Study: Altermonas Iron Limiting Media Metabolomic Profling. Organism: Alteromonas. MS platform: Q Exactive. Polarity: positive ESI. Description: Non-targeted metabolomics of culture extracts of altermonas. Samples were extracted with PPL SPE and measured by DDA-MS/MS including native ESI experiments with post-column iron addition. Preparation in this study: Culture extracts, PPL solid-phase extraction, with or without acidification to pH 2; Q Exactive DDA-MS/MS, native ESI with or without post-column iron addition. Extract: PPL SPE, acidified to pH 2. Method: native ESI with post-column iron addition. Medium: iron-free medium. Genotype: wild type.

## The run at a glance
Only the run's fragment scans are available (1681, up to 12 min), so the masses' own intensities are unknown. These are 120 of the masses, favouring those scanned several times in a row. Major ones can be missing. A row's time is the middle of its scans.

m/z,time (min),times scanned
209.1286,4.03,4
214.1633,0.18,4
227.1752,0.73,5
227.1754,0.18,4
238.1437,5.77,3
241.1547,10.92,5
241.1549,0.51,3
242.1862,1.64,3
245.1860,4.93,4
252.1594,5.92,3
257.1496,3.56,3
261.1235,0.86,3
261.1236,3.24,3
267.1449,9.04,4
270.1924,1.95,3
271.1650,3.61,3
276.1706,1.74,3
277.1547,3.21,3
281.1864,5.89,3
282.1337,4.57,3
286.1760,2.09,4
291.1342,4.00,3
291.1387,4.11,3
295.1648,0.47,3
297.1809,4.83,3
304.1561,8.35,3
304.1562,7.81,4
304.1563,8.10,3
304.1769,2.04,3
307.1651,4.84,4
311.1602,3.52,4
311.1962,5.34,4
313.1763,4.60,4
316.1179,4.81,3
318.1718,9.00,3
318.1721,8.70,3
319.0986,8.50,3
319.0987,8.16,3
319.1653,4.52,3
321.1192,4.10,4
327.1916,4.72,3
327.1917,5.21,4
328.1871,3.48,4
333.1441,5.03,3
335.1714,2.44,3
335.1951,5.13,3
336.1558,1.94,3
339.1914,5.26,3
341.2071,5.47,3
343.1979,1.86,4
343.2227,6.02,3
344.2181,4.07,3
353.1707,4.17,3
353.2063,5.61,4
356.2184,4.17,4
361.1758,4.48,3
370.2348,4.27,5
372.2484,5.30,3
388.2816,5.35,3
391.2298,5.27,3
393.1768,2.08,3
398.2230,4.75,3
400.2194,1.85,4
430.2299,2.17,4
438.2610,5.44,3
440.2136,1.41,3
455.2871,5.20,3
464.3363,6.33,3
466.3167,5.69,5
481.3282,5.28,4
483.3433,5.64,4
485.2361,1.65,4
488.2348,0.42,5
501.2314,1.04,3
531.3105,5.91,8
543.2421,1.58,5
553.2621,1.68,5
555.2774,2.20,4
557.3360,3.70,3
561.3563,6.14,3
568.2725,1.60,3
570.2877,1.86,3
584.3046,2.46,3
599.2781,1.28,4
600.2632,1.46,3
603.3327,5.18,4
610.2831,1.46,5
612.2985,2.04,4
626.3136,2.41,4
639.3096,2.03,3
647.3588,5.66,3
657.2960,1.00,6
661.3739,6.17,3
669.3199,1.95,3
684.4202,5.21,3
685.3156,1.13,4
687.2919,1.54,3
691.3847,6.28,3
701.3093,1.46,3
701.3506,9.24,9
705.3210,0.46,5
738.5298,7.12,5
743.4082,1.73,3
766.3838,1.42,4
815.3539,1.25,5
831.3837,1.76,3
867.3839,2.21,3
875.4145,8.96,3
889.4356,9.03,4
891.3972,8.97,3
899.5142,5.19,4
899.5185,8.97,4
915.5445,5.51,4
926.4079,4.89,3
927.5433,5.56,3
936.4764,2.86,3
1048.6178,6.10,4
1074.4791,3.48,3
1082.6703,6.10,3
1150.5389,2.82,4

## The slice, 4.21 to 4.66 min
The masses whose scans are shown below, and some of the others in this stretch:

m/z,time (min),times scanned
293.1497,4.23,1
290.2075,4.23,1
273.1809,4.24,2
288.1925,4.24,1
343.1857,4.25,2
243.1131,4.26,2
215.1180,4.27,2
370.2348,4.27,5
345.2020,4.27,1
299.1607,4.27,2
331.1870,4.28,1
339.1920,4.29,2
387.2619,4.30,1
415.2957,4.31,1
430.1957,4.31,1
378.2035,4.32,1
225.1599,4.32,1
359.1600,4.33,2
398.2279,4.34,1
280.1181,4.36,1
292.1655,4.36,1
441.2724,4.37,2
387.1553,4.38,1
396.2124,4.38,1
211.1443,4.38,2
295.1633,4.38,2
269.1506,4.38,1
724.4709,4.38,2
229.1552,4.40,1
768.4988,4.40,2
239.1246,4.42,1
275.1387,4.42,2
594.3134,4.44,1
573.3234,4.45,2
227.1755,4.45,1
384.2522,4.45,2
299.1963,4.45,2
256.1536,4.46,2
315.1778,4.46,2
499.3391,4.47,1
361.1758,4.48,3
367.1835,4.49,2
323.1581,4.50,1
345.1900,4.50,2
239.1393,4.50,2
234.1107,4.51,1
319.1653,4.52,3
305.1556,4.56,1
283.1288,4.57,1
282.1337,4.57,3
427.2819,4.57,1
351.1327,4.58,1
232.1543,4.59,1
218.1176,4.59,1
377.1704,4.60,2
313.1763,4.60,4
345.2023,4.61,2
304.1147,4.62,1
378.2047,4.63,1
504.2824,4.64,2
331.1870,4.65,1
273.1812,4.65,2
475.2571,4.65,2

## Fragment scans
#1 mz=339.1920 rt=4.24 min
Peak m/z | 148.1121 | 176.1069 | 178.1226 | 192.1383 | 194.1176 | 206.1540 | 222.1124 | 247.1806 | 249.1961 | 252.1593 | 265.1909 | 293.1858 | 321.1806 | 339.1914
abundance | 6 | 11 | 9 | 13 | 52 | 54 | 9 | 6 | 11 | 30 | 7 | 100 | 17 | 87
C17H27N2O5+; most likely C17H26N2O5 as [M+H]+. No structure assigned. Class: Carboxylic acids and derivatives.
Peak formulas, by exact mass:
  339.1914 C17H27N2O5+ precursor
  321.1806 C17H25N2O4+ loss of H2O
  293.1858 C16H25N2O3+ loss of CH2O2
  265.1909 C15H25N2O2+ loss of C2H2O3
  252.1593 C14H22NO3+ loss of C3H5NO2
  249.1961 C15H25N2O+ loss of C2H2O4
  247.1806 C15H23N2O+ loss of C2H4O4
  222.1124 C12H16NO3+
  206.1540 C13H20NO+
  194.1176 C11H16NO2+
  192.1383 C12H18NO+
  178.1226 C11H16NO+
  176.1069 C11H14NO+
  148.1121 C10H14N+

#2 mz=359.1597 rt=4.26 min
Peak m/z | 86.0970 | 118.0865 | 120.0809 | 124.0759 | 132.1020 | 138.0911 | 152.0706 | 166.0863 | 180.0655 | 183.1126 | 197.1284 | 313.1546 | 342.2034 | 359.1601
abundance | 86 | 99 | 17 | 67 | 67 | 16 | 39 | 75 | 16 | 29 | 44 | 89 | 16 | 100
Tentative composition C19H23N2O5+. Class: Carboxylic acids and derivatives.
Peak formulas, by exact mass:
  359.1601 C19H23N2O5+ precursor
  313.1546 C18H21N2O3+ loss of CH2O2
  197.1284 C10H17N2O2+
  183.1126 C9H15N2O2+
  180.0655 C9H10NO3+
  166.0863 C9H12NO2+
  152.0706 C8H10NO2+
  138.0911 C8H12NO+
  132.1020 C6H14NO2+
  124.0759 C7H10NO+
  120.0809 C8H10N+
  118.0865 C5H12NO2+
  86.0970 C5H12N+

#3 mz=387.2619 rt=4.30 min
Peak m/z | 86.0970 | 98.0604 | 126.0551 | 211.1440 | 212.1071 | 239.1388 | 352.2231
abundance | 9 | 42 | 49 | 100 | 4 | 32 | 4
Tentative composition C18H35N4O5+.
Peak formulas, by exact mass:
  352.2231 C18H30N3O4+ loss of H2O + NH3
  239.1388 C12H19N2O3+
  212.1071 C14H14NO+
  211.1440 C11H19N2O2+
  126.0551 C6H8NO2+
  98.0604 C5H8NO+
  86.0970 C5H12N+

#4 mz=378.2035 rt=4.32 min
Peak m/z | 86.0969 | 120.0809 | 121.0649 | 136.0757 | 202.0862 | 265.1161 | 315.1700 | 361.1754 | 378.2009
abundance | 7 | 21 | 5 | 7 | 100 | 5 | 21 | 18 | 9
C19H28N3O5+; most likely C19H27N3O5 as [M+H]+. No structure assigned.
Peak formulas, by exact mass:
  378.2009 C19H28N3O5+ precursor
  361.1754 C19H25N2O5+ loss of NH3
  315.1700 C18H23N2O3+ loss of CH5NO2
  202.0862 C12H12NO2+
  136.0757 C8H10NO+
  121.0649 C8H9O+
  120.0809 C8H10N+
  86.0969 C5H12N+

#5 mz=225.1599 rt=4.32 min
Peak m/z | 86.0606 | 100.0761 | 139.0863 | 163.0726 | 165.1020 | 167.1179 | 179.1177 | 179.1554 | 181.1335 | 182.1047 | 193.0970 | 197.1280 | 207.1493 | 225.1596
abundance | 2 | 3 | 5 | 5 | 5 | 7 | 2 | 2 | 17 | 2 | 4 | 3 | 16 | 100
The ion is C12H21N2O2+.
Peak formulas, by exact mass:
  225.1596 C12H21N2O2+ precursor
  207.1493 C12H19N2O+ loss of H2O
  197.1280 C10H17N2O2+ loss of C2H4
  182.1047 C9H14N2O2+•
  181.1335 C10H17N2O+ loss of C2H4O
  179.1177 C10H15N2O+ loss of C2H6O
  167.1179 C9H15N2O+ loss of C3H6O
  165.1020 C9H13N2O+ loss of C3H8O
  139.0863 C7H11N2O+ loss of C5H10O
  100.0761 C5H10NO+
  86.0606 C4H8NO+

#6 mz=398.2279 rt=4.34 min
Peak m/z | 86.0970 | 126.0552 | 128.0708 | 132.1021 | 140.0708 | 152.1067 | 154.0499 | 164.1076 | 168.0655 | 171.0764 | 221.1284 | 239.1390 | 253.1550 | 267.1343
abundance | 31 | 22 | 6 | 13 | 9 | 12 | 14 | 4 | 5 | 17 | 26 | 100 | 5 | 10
C19H32N3O6+; most likely C19H31N3O6 as [M+H]+. No structure assigned. Class: Carboxylic acids and derivatives.
Peak formulas, by exact mass:
  267.1343 C13H19N2O4+
  253.1550 C13H21N2O3+
  239.1390 C12H19N2O3+
  221.1284 C12H17N2O2+
  171.0764 C7H11N2O3+
  168.0655 C8H10NO3+
  164.1076 C10H14NO+
  154.0499 C7H8NO3+
  152.1067 C9H14NO+
  140.0708 C7H10NO2+
  132.1021 C6H14NO2+
  128.0708 C6H10NO2+
  126.0552 C6H8NO2+
  86.0970 C5H12N+

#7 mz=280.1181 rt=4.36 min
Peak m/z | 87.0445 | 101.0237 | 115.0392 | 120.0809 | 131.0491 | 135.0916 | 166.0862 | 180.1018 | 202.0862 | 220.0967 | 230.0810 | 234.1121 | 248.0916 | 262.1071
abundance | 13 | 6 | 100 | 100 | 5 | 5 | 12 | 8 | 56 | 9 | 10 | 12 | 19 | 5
C14H18NO5+; most likely C14H17NO5 as [M+H]+. No structure assigned.
Peak formulas, by exact mass:
  262.1071 C14H16NO4+ loss of H2O
  248.0916 C13H14NO4+ loss of CH4O
  234.1121 C13H16NO3+ loss of CH2O2
  230.0810 C13H12NO3+
  220.0967 C12H14NO3+ loss of C2H4O2
  202.0862 C12H12NO2+ loss of C2H6O3
  180.1018 C10H14NO2+
  166.0862 C9H12NO2+
  131.0491 C9H7O+
  120.0809 C8H10N+
  115.0392 C5H7O3+
  101.0237 C4H5O3+
  87.0445 C4H7O2+
Candidates for C14H17NO5 [M+H]+, with the chance of each:
  2-[(4-methoxy-4-oxobutanoyl)amino]-3-phenylpropanoic acid, COC(=O)CCC(=O)NC(Cc1ccccc1)C(=O)O (in silico), p=0.19
  other, p=0.81

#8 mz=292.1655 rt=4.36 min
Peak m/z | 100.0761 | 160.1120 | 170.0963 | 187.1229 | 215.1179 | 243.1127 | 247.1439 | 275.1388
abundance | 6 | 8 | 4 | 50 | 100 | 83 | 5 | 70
The ion is C15H22N3O3+. Class: Carboxylic acids and derivatives.
Peak formulas, by exact mass:
  275.1388 C15H19N2O3+ loss of NH3
  247.1439 C14H19N2O2+ loss of CH3NO
  243.1127 C14H15N2O2+
  215.1179 C13H15N2O+ loss of C2H7NO2
  187.1229 C12H15N2+
  170.0963 C12H12N+
  160.1120 C11H14N+
  100.0761 C5H10NO+

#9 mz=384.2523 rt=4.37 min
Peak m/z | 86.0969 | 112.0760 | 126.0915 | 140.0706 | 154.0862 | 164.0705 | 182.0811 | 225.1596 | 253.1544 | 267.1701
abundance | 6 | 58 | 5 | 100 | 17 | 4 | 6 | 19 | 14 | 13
Fragments with one fitting formula: 112.0760 C6H10NO+, 86.0969 C5H12N+.

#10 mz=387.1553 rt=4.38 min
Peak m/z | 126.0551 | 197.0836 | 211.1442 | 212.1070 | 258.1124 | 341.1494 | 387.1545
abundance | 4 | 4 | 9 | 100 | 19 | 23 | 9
C20H23N2O6+; most likely C20H22N2O6 as [M+H]+. No structure assigned.
Peak formulas, by exact mass:
  387.1545 C20H23N2O6+ precursor
  341.1494 C19H21N2O4+ loss of CH2O2
  258.1124 C15H16NO3+
  212.1070 C14H14NO+
  126.0551 C6H8NO2+
Candidates for C20H22N2O6 [M+H]+, with the chance of each:
  Cc1ccc(C(=O)c2ccc(CC(=O)NC(CCC(=O)O)C(=O)O)n2C)cc1, p=0.45
  other, p=0.55

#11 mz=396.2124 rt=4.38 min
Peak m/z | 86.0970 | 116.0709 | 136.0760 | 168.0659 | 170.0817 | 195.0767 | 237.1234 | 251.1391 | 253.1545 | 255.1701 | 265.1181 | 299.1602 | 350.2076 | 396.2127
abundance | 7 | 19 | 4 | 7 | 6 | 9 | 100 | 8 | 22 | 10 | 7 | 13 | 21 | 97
C19H30N3O6+; most likely C19H29N3O6 as [M+H]+. No structure assigned.
Peak formulas, by exact mass:
  396.2127 C19H30N3O6+ precursor
  350.2076 C18H28N3O4+ loss of CH2O2
  299.1602 C14H23N2O5+ loss of C5H7NO
  265.1181 C13H17N2O4+
  255.1701 C13H23N2O3+
  253.1545 C13H21N2O3+
  251.1391 C13H19N2O3+
  237.1234 C12H17N2O3+
  195.0767 C9H11N2O3+
  170.0817 C8H12NO3+
  168.0659 C8H10NO3+
  136.0760 C8H10NO+
  116.0709 C5H10NO2+
  86.0970 C5H12N+

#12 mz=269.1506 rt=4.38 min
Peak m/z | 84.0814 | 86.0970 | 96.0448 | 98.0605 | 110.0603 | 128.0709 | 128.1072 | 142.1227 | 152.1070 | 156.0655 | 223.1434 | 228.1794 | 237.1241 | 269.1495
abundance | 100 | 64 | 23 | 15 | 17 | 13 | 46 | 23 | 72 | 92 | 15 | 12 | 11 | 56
Tentative composition C13H21N2O4+. Class: Carboxylic acids and derivatives.
Peak formulas, by exact mass:
  269.1495 C13H21N2O4+ precursor
  237.1241 C12H17N2O3+ loss of CH4O
  223.1434 C12H19N2O2+ loss of CH2O2
  156.0655 C7H10NO3+
  152.1070 C9H14NO+
  142.1227 C8H16NO+
  128.1072 C7H14NO+
  128.0709 C6H10NO2+
  110.0603 C6H8NO+
  98.0605 C5H8NO+
  96.0448 C5H6NO+
  86.0970 C5H12N+
  84.0814 C5H10N+

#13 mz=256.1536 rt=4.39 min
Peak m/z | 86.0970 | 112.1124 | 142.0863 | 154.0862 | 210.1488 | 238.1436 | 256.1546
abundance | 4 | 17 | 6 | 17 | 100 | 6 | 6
C13H22NO4+; most likely C13H21NO4 as [M+H]+. No structure assigned. Class: Carboxylic acids and derivatives.
Peak formulas, by exact mass:
  256.1546 C13H22NO4+ precursor
  238.1436 C13H20NO3+ loss of H2O
  210.1488 C12H20NO2+ loss of CH2O2
  154.0862 C8H12NO2+
  142.0863 C7H12NO2+
  112.1124 C7H14N+
  86.0970 C5H12N+

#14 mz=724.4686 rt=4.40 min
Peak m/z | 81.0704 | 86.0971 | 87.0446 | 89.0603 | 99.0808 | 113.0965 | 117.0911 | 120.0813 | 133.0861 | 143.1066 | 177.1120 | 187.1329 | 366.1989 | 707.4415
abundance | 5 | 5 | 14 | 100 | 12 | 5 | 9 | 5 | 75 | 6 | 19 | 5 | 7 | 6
Tentative composition C32H70NO16+.
Peak formulas, by exact mass:
  707.4415 C32H67O16+ loss of NH3
  187.1329 C10H19O3+
  177.1120 C8H17O4+
  143.1066 C8H15O2+
  133.0861 C6H13O3+
  117.0911 C6H13O2+
  113.0965 C7H13O+
  99.0808 C6H11O+
  89.0603 C4H9O2+
  87.0446 C4H7O2+
  81.0704 C6H9+
Candidates for C32H66O16 [M+NH4]+, with the chance of each:
  OCCOCCOCCOCCOCCOCCOCCOCCCCOCCOCCOCCOCCOCCOCCOCCO (in silico), p=0.11
  CCOCCOCCOCCOCCOCCOCCOCCOCCOCCOCCOCCOCCOCCOCCOCCO, p=0.04
  other, p=0.85

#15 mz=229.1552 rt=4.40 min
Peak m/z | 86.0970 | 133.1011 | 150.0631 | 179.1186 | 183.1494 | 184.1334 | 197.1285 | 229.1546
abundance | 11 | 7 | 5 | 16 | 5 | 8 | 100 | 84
C11H21N2O3+; most likely C11H20N2O3 as [M+H]+. No structure assigned. Class: Fatty Acyls.
Peak formulas, by exact mass:
  229.1546 C11H21N2O3+ precursor
  197.1285 C10H17N2O2+ loss of CH4O
  184.1334 C10H18NO2+ loss of CH3NO
  183.1494 C10H19N2O+ loss of CH2O2
  179.1186 C10H15N2O+
  133.1011 C10H13+
  86.0970 C5H12N+
Candidates for C11H20N2O3 [M+H]+, with the chance of each:
  Desthiobiotin methyl ester, COC(=O)CCCCCC1NC(=O)NC1C, p=0.46
  other, p=0.54

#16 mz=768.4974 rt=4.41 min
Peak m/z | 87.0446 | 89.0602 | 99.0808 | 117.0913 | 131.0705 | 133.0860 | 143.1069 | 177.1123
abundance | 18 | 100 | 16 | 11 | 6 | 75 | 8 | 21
C34H74NO17+; most likely C34H70O17 as [M+NH4]+. No structure assigned.
Peak formulas, by exact mass:
  177.1123 C8H17O4+
  143.1069 C8H15O2+
  133.0860 C6H13O3+
  131.0705 C6H11O3+
  117.0913 C6H13O2+
  99.0808 C6H11O+
  89.0602 C4H9O2+
  87.0446 C4H7O2+
Candidates for C34H70O17 [M+NH4]+, with the chance of each:
  CCC(CO)(COCCOCCOCCOCCOCCOCCOCCO)COCCOCCOCCOCCOCCOCCOCCO (in silico), p=0.07
  CCC(COCCOCCOCCOCCO)(COCCOCCOCCOCCOCCO)COCCOCCOCCOCCOCCO (in silico), p=0.04
  other, p=0.89

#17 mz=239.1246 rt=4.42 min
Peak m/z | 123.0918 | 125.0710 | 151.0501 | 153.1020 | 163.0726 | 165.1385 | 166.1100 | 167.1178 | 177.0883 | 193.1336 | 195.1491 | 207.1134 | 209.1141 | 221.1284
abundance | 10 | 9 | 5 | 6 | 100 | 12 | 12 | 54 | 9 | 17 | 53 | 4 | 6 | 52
Fragments with one fitting formula: 165.1385 C10H17N2+.

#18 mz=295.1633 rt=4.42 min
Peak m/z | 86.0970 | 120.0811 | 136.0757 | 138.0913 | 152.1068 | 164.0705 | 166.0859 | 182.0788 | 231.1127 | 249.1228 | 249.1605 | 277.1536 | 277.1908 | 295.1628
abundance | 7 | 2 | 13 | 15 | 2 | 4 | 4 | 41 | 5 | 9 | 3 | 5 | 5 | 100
Tentative composition C13H24N2NaO4+.
Peak formulas, by exact mass:
  295.1628 C13H24N2NaO4+ precursor
  277.1536 C13H22N2NaO3+ loss of H2O
  182.0788 C7H13NNaO3+
  166.0859 C9H12NO2+
  152.1068 C9H14NO+
  138.0913 C8H12NO+
  136.0757 C8H10NO+
  120.0811 C8H10N+
  86.0970 C5H12N+

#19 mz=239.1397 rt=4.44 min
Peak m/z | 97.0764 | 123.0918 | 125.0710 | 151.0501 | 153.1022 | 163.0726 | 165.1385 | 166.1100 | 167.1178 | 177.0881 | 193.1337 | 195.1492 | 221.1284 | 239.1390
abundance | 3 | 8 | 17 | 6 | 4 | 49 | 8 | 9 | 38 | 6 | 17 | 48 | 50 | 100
Tentative composition C12H19N2O3+.
Peak formulas, by exact mass:
  239.1390 C12H19N2O3+ precursor
  221.1284 C12H17N2O2+ loss of H2O
  195.1492 C11H19N2O+ loss of CO2
  193.1337 C11H17N2O+ loss of CH2O2
  167.1178 C9H15N2O+ loss of C3H4O2
  166.1100 C9H14N2O+•
  165.1385 C10H17N2+ loss of C2H2O3
  153.1022 C8H13N2O+ loss of C4H6O2
  151.0501 C7H7N2O2+ loss of C5H12O
  125.0710 C6H9N2O+
  123.0918 C7H11N2+
  97.0764 C5H9N2+

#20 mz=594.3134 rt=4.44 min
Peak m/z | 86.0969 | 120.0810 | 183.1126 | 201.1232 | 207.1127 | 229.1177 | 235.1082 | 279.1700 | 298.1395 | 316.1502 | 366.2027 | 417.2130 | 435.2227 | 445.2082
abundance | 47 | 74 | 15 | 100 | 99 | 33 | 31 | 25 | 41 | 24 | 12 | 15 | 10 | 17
C28H44N5O9+; most likely C28H43N5O9 as [M+H]+. No structure assigned. Class: Polypeptides.
Peak formulas, by exact mass:
  445.2082 C22H29N4O6+
  435.2227 C21H31N4O6+
  366.2027 C18H28N3O5+
  316.1502 C13H22N3O6+
  298.1395 C13H20N3O5+
  279.1700 C15H23N2O3+
  235.1082 C12H15N2O3+
  229.1177 C10H17N2O4+
  207.1127 C11H15N2O2+
  201.1232 C9H17N2O3+
  183.1126 C9H15N2O2+
  120.0810 C8H10N+
  86.0969 C5H12N+

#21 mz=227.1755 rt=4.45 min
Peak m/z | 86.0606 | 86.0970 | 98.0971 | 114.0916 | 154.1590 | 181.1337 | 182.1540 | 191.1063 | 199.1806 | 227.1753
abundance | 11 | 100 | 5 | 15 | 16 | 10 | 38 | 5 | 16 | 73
The ion is C12H23N2O2+. Class: Carboxylic acids and derivatives.
Peak formulas, by exact mass:
  227.1753 C12H23N2O2+ precursor
  199.1806 C11H23N2O+ loss of CO
  182.1540 C11H20NO+ loss of CH3NO
  181.1337 C10H17N2O+ loss of C2H6O
  154.1590 C10H20N+ loss of C2H3NO2
  114.0916 C6H12NO+
  98.0971 C6H12N+
  86.0970 C5H12N+
  86.0606 C4H8NO+

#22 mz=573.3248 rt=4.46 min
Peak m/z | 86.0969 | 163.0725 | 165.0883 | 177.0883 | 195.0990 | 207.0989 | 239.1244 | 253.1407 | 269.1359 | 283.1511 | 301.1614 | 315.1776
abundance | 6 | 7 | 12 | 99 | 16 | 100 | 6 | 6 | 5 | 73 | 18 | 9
Fragments with one fitting formula: 86.0969 C5H12N+.

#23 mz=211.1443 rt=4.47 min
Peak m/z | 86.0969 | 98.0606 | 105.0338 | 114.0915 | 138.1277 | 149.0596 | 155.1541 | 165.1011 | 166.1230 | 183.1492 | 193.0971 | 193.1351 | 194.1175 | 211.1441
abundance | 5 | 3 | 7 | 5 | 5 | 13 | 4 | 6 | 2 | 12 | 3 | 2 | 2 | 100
The ion is C11H19N2O2+. Class: Carboxylic acids and derivatives.
Peak formulas, by exact mass:
  211.1441 C11H19N2O2+ precursor
  194.1175 C11H16NO2+ loss of NH3
  183.1492 C10H19N2O+ loss of CO
  166.1230 C10H16NO+ loss of CH3NO
  155.1541 C9H19N2+ loss of C2O2
  138.1277 C9H16N+ loss of C2H3NO2
  114.0915 C6H12NO+ loss of C5H7NO
  105.0338 C7H5O+
  98.0606 C5H8NO+
  86.0969 C5H12N+

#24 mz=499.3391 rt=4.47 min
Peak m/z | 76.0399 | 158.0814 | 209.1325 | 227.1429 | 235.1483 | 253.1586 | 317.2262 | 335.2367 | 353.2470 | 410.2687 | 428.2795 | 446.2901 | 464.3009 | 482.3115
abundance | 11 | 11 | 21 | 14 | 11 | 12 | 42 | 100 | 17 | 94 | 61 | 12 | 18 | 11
C26H47N2O7+; most likely C26H43NO7 as [M+NH4]+. No structure assigned. Class: Steroids and steroid derivatives.
Peak formulas, by exact mass:
  482.3115 C26H44NO7+ loss of NH3
  464.3009 C26H42NO6+ loss of H2O + NH3
  446.2901 C26H40NO5+ loss of 2 H2O + NH3
  428.2795 C26H38NO4+
  410.2687 C26H36NO3+
  353.2470 C24H33O2+
  335.2367 C24H31O+
  253.1586 C18H21O+
  235.1483 C18H19+
  227.1429 C16H19O+
  209.1325 C16H17+
  158.0814 C7H12NO3+
  76.0399 C2H6NO2+

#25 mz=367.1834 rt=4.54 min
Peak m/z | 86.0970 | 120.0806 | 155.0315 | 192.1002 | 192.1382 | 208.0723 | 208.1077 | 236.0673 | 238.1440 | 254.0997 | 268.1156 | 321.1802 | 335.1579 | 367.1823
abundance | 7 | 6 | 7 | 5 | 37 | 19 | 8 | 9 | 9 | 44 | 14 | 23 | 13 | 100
C16H28N2NaO6+; most likely C16H28N2O6 as [M+Na]+. No structure assigned. Class: Carboxylic acids and derivatives. Another ion of the same compound would help confirm this.
Peak formulas, by exact mass:
  367.1823 C16H28N2NaO6+ precursor
  335.1579 C15H24N2NaO5+ loss of CH4O
  321.1802 C15H26N2NaO4+ loss of CH2O2
  268.1156 C11H19NNaO5+ loss of C5H9NO
  254.0997 C10H17NNaO5+
  238.1440 C13H20NO3+
  192.1382 C12H18NO+
  192.1002 C9H15NNaO2+
  155.0315 C5H8NaO4+
  120.0806 C8H10N+
  86.0970 C5H12N+

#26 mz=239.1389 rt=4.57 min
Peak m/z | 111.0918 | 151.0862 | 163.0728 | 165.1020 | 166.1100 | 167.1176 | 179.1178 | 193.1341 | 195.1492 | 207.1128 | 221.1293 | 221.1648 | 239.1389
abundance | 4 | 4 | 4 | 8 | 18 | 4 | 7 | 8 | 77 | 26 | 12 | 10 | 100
The ion is C12H19N2O3+.
Peak formulas, by exact mass:
  239.1389 C12H19N2O3+ precursor
  221.1293 C12H17N2O2+ loss of H2O
  207.1128 C11H15N2O2+ loss of CH4O
  195.1492 C11H19N2O+ loss of CO2
  193.1341 C11H17N2O+ loss of CH2O2
  179.1178 C10H15N2O+ loss of C2H4O2
  167.1176 C9H15N2O+ loss of C3H4O2
  166.1100 C9H14N2O+•
  165.1020 C9H13N2O+ loss of C3H6O2
  151.0862 C8H11N2O+ loss of C4H8O2
  111.0918 C6H11N2+

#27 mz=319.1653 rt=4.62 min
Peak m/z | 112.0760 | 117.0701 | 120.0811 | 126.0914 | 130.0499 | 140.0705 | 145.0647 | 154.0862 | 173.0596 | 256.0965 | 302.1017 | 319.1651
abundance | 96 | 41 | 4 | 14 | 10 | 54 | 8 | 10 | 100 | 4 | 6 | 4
C17H23N2O4+; most likely C17H22N2O4 as [M+H]+. No structure assigned.
Peak formulas, by exact mass:
  319.1651 C17H23N2O4+ precursor
  256.0965 C15H14NO3+
  173.0596 C11H9O2+
  154.0862 C8H12NO2+
  145.0647 C10H9O+
  140.0705 C7H10NO2+
  130.0499 C5H8NO3+
  126.0914 C7H12NO+
  120.0811 C8H10N+
  117.0701 C9H9+
  112.0760 C6H10NO+

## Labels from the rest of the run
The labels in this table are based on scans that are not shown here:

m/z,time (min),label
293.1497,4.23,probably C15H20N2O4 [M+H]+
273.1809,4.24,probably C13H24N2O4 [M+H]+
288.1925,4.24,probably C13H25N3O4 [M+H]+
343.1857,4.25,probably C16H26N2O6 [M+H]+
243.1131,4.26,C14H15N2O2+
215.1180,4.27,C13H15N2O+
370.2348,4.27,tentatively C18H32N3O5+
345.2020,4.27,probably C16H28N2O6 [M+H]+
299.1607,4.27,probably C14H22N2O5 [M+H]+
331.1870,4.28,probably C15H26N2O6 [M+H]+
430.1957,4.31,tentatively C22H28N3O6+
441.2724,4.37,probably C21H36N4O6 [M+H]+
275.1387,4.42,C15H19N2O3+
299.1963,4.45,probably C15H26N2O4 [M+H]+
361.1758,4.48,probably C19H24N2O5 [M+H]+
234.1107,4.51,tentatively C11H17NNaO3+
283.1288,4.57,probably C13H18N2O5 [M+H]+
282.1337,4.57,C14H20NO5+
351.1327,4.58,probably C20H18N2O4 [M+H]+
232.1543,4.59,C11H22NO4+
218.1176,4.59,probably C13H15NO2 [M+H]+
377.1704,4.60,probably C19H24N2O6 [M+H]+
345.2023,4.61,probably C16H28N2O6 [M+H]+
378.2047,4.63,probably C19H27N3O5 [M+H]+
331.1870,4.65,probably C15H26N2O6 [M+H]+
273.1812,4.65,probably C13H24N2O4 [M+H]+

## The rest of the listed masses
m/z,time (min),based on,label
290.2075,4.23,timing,probably [M+NH4]+ of the molecule that gives 273.1809 (C13H24N2O4)
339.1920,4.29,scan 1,probably C17H26N2O5 [M+H]+
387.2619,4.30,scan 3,tentatively C18H35N4O5+
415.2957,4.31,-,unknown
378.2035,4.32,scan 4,probably C19H27N3O5 [M+H]+
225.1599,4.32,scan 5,C12H21N2O2+
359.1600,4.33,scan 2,tentatively C19H23N2O5+
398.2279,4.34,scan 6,probably C19H31N3O6 [M+H]+
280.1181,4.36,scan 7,probably C14H17NO5 [M+H]+
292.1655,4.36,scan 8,C15H22N3O3+
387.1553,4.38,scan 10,probably C20H22N2O6 [M+H]+
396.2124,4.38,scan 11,probably C19H29N3O6 [M+H]+
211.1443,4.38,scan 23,C11H19N2O2+
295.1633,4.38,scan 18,tentatively C13H24N2NaO4+
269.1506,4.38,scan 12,tentatively C13H21N2O4+
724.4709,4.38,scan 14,"tentatively C32H70NO16+, in a PEG-type series, so probably a contaminant"
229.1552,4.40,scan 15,probably C11H20N2O3 [M+H]+
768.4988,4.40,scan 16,"probably C34H70O17 [M+NH4]+, in a PEG-type series, so probably a contaminant"
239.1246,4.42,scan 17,unknown
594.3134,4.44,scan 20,probably C28H43N5O9 [M+H]+
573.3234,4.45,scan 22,unknown
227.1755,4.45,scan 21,C12H23N2O2+
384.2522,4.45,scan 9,unknown
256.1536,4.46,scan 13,probably C13H21NO4 [M+H]+
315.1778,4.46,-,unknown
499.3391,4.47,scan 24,probably C26H43NO7 [M+NH4]+
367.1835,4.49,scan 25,probably C16H28N2O6 [M+Na]+
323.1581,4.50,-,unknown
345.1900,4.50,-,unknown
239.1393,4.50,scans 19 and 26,tentatively C12H19N2O3+
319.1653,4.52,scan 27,probably C17H22N2O4 [M+H]+
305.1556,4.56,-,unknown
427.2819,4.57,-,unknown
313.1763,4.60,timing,probably [M+H-H2O]+ of the molecule that gives 331.1870 (C15H26N2O6)
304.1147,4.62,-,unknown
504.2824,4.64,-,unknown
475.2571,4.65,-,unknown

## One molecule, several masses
- At 4.24 min, 2 masses probably come from one molecule, C13H24N2O4: 273.1809 [M+H]+ and 290.2075 [M+NH4]+.
- At 4.65 min, 2 masses probably come from one molecule, C15H26N2O6: 331.1870 [M+H]+ and 313.1763 [M+H-H2O]+.